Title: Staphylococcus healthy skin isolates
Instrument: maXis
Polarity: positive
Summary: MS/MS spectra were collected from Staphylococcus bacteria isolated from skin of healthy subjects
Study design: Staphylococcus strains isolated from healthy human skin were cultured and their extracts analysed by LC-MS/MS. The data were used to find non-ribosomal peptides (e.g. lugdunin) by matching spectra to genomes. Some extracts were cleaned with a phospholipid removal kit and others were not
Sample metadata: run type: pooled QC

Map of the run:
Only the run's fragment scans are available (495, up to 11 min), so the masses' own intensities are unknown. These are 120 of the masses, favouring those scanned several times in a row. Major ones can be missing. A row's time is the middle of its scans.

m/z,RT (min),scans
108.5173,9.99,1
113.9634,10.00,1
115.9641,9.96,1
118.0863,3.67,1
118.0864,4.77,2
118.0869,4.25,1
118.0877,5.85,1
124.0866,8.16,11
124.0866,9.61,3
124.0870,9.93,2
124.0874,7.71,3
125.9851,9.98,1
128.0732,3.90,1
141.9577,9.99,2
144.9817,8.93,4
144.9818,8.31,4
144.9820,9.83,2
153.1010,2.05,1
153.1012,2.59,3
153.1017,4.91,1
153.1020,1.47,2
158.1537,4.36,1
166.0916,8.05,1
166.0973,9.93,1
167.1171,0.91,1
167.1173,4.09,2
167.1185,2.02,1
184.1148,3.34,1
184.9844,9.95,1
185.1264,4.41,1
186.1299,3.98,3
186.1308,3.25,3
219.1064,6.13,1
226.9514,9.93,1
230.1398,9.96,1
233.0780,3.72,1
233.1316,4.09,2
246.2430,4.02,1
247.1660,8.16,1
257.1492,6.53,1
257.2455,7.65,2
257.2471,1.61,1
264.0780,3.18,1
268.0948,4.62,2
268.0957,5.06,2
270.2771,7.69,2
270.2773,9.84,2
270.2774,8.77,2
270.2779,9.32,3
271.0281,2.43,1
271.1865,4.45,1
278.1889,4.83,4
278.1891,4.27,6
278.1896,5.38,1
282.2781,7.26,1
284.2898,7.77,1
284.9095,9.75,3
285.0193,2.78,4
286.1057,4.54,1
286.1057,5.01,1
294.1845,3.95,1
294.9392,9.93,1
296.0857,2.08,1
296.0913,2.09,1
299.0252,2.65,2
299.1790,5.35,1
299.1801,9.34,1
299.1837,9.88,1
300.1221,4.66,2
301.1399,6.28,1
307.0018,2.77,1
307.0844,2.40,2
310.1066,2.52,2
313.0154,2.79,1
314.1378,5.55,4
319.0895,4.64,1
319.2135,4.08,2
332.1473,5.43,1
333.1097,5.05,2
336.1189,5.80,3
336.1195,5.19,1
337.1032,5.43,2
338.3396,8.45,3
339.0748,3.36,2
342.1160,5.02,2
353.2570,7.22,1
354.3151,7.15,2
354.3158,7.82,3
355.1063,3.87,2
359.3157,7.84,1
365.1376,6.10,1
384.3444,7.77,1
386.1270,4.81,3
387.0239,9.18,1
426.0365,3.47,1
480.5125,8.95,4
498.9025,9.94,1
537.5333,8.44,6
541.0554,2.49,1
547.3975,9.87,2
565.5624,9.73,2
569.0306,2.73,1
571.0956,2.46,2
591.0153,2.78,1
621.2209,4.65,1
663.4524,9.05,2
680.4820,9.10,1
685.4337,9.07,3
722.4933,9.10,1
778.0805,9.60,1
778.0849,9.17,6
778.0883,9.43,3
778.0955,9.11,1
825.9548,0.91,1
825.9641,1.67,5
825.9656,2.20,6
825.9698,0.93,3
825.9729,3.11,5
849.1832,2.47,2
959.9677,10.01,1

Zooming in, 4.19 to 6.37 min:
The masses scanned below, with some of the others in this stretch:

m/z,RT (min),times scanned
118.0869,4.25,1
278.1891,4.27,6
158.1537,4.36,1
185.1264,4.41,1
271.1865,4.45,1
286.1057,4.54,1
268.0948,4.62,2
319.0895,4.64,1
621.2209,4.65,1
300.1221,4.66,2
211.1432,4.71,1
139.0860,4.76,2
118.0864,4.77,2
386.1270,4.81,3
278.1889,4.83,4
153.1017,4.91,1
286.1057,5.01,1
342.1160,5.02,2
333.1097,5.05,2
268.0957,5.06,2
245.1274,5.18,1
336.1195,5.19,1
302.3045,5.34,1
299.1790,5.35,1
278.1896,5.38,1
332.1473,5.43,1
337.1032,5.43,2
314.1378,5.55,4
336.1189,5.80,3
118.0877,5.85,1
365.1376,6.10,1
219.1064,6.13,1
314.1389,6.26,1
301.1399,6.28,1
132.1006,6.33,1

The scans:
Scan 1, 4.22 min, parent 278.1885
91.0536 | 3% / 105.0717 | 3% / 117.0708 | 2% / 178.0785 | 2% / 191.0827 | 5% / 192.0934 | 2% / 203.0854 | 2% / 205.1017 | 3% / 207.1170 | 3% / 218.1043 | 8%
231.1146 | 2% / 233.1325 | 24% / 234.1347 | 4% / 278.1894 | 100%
Composition C20H24N+; not identified further. A better scan would help confirm this.
Peak formulas, by exact mass: m/z 91.0536 C7H7+ | m/z 117.0708 C9H9+ | m/z 205.1017 C16H13+ | m/z 207.1170 C16H15+ | m/z 233.1325 C18H17+ | m/z 278.1894 precursor

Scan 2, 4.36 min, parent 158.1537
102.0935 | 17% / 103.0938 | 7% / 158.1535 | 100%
Composition C9H20NO+; not identified further. A better scan would help confirm this.

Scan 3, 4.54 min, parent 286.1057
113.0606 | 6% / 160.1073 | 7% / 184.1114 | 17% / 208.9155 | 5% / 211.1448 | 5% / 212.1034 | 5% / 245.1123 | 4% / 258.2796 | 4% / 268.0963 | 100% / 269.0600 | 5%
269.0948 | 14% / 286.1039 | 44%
Best ion formula, uncertain: C16H16NO4+. A better scan would help confirm this.
Peak formulas, by exact mass: m/z 113.0606 C6H9O2+ | m/z 184.1114 C13H14N+ | m/z 268.0963 C16H14NO3+ | m/z 286.1039 precursor
Ranked candidates for C16H15NO4 [M+H]+: Coumarin 343, O=C(O)c1cc2cc3c4c(c2oc1=O)CCCN4CCC3 (0.11) | not listed (0.89)

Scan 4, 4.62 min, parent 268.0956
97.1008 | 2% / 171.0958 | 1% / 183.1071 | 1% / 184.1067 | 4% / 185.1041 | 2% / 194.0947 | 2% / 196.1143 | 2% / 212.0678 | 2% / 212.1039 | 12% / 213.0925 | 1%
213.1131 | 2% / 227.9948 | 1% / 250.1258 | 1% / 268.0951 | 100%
Composition C16H14NO3+; not identified further. A better scan would help confirm this.

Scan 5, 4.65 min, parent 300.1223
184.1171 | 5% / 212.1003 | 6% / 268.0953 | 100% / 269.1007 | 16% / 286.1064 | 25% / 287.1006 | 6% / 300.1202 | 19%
Likely formula C17H17NO4 ([M+H]+, ion C17H18NO4+). A better scan would help confirm this.
Peak formulas, by exact mass: m/z 268.0953 C16H14NO3+ | m/z 286.1064 C16H16NO4+ | m/z 300.1202 precursor
Ranked candidates for C17H17NO4 [M+H]+: COC(=O)c1cc2cc3c4c(c2oc1=O)CCCN4CCC3 (in silico) (0.18) | not listed (0.82)

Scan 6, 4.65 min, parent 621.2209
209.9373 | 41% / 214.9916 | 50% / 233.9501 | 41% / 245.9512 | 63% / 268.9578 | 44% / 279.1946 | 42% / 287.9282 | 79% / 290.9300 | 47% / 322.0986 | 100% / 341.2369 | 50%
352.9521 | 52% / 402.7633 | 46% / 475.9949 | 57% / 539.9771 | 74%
Elutes with scan 5, and together they fit one molecule, C17H17NO4, as [M+H]+ there and [2M+Na]+ here. So this ion is probably C34H34N2NaO8+.

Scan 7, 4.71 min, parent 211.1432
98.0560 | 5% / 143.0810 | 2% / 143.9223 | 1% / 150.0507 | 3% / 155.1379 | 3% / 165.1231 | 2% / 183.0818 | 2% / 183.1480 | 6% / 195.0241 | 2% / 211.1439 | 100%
Likely formula C11H18N2O2 ([M+H]+, ion C11H19N2O2+).

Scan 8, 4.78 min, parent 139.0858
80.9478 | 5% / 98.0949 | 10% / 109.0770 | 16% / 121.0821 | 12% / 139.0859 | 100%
Composition C7H11N2O+; not identified further. A better scan would help confirm this.

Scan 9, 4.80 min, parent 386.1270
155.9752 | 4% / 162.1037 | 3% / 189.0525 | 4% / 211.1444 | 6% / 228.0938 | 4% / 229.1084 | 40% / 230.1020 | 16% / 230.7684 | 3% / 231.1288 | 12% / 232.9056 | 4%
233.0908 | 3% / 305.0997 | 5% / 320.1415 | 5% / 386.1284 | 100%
Likely formula C18H19N5O3S ([M+H]+, ion C18H20N5O3S+). A better scan would help confirm this.
Peak formulas, by exact mass: m/z 229.1084 C12H13N4O+ | m/z 233.0908 C12H13N2O3+ | m/z 305.0997 C17H13N4O2+ | m/z 386.1284 precursor
Ranked candidates for C18H19N5O3S [M+H]+: Nc1ccc(S(=O)(=O)Nc2nc3ccccc3nc2N2CCOCC2)cc1 (0.24) | not listed (0.76)

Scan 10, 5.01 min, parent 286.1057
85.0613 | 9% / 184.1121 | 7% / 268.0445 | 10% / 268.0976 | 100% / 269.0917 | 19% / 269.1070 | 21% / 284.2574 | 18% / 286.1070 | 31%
[M+H]+ of C16H15NO4, probably Coumarin 343, O=C(O)c1cc2cc3c4c(c2oc1=O)CCCN4CCC3. Likely class: Coumarins and derivatives. A better scan would help confirm this.
Peak formulas, by exact mass: m/z 184.1121 C13H14N+ | m/z 268.0976 C16H14NO3+ | m/z 286.1070 precursor
Ranked candidates for C16H15NO4 [M+H]+: Coumarin 343, O=C(O)c1cc2cc3c4c(c2oc1=O)CCCN4CCC3 (0.76) | not listed (0.24)

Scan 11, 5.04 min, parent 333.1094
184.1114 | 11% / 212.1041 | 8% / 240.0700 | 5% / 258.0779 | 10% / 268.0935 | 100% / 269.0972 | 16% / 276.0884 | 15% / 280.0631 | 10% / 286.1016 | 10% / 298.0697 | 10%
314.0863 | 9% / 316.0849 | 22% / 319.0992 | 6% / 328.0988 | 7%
Likely metal adduct ion.

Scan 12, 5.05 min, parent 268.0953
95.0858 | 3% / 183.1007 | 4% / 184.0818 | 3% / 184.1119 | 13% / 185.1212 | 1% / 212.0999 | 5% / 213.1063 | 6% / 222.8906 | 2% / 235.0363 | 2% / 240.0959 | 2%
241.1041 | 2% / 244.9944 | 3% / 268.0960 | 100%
Composition C16H14NO3+; not identified further. A better scan would help confirm this.

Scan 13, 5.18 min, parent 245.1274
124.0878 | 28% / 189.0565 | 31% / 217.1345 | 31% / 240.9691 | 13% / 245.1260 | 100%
Best ion formula, uncertain: C14H17N2O2+. A better scan would help confirm this.
Peak formulas, by exact mass: m/z 217.1345 C13H17N2O+ | m/z 245.1260 precursor
Ranked candidates for C14H16N2O2 [M+H]+: cyclo(L-Phe-D-Pro), O=C1NC(Cc2ccccc2)C(=O)N2CCCC12 (0.35) | not listed (0.65)

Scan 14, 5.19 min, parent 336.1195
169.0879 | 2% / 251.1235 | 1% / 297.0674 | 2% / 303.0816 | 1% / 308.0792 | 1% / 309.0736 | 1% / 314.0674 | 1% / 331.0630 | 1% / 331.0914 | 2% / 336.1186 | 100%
Best ion formula, uncertain: C18H19NNaO4+. This ion alone may not settle the call.

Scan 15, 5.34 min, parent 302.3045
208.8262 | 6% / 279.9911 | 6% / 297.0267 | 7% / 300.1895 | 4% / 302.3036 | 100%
Best ion formula, uncertain: C18H40NO2+.

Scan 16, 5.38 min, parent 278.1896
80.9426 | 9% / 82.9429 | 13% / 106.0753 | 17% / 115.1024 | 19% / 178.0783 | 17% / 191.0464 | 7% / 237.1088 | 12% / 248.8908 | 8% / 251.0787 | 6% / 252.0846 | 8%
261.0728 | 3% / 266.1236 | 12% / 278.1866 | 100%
Best ion formula, uncertain: C20H24N+. A better scan would help confirm this.

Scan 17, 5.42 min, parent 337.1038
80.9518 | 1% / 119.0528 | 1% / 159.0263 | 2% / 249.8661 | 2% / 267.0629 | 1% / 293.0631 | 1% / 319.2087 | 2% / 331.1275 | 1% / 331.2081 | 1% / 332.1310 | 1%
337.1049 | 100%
Composition C18H18NaO5+; not identified further. This ion alone may not settle the call.

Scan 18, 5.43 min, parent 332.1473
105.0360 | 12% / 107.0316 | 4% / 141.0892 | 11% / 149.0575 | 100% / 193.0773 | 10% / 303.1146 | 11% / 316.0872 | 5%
Composition C18H22NO5+; not identified further. A better scan would help confirm this. Some main peaks are unassigned, so the spectrum may be mixed.

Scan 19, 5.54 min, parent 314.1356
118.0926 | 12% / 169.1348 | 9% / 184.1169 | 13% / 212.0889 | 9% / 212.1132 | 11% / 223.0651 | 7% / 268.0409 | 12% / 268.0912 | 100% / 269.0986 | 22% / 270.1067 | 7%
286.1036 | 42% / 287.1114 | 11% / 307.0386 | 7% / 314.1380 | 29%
Best ion formula, uncertain: C18H20NO4+. A better scan would help confirm this. Some main peaks are unassigned, so the spectrum may be mixed.

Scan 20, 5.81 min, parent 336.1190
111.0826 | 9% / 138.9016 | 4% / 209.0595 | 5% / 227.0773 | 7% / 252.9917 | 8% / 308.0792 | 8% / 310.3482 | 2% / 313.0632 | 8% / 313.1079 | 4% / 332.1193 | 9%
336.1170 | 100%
Best ion formula, uncertain: C18H19NNaO4+. This ion alone may not settle the call.

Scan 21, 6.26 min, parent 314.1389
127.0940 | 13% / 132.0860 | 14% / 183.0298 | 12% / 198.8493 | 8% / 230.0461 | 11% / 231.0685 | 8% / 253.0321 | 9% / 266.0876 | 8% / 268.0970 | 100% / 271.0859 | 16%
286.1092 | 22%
[M+H]+ of C18H19NO4; best candidate, uncertain: Coumarin 314, CCOC(=O)c1cc2cc3c4c(c2oc1=O)CCCN4CCC3.
Peak formulas, by exact mass: m/z 230.0461 C12H8NO4+ | m/z 268.0970 C16H14NO3+ | m/z 286.1092 C16H16NO4+
Ranked candidates for C18H19NO4 [M+H]+: Coumarin 314, CCOC(=O)c1cc2cc3c4c(c2oc1=O)CCCN4CCC3 (0.64) | not listed (0.36)

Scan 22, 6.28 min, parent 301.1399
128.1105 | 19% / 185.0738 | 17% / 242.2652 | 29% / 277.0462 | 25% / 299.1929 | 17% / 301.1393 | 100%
Best ion formula, uncertain: C16H22NaO4+. A better scan would help confirm this. Some main peaks are unassigned, so the spectrum may be mixed.

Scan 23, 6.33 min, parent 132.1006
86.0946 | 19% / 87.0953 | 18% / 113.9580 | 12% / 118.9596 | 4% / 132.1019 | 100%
Likely formula C6H13NO2 ([M+H]+, ion C6H14NO2+).

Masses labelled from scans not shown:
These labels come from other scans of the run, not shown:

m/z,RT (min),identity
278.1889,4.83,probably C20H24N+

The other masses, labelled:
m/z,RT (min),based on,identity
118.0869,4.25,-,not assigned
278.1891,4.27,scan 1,probably C20H24N+
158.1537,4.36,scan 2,probably C9H20NO+
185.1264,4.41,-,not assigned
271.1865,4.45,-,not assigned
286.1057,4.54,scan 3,tentatively C16H16NO4+
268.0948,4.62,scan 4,probably C16H14NO3+
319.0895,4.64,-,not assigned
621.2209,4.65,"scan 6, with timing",probably [2M+Na]+ of the molecule that gives 300.1221 (C17H17NO4)
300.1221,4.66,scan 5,probably C17H17NO4 [M+H]+
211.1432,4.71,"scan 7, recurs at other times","probably C11H18N2O2 [M+H]+ (perhaps background, or a peak's tail)"
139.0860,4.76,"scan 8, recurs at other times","probably C7H11N2O+ (perhaps background, or a peak's tail)"
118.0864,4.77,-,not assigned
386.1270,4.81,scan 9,probably C18H19N5O3S [M+H]+
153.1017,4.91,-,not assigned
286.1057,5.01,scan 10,"likely Coumarin 343, C16H15NO4 [M+H]+, usually a lab contaminant"
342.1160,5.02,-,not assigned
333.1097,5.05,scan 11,probably a metal adduct ion
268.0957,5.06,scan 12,probably C16H14NO3+
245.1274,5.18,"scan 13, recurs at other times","tentatively C14H17N2O2+ (perhaps background, or a peak's tail)"
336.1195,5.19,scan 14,tentatively C18H19NNaO4+
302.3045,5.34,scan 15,tentatively C18H40NO2+
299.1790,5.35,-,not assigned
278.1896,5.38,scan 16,tentatively C20H24N+
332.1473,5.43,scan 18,probably C18H22NO5+ (the spectrum may be mixed)
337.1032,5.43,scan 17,probably C18H18NaO5+
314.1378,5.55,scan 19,tentatively C18H20NO4+ (the spectrum may be mixed)
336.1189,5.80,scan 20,tentatively C18H19NNaO4+
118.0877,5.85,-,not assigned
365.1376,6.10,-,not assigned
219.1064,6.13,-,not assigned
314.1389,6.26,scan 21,"tentatively Coumarin 314, C18H19NO4 [M+H]+, usually a lab contaminant"
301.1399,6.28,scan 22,tentatively C16H22NaO4+ (the spectrum may be mixed)
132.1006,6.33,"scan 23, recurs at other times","probably C6H13NO2 [M+H]+ (perhaps background, or a peak's tail)"

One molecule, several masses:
- At 4.66 min, 2 masses probably come from one molecule, C17H17NO4: 300.1221 [M+H]+ and 621.2209 [2M+Na]+.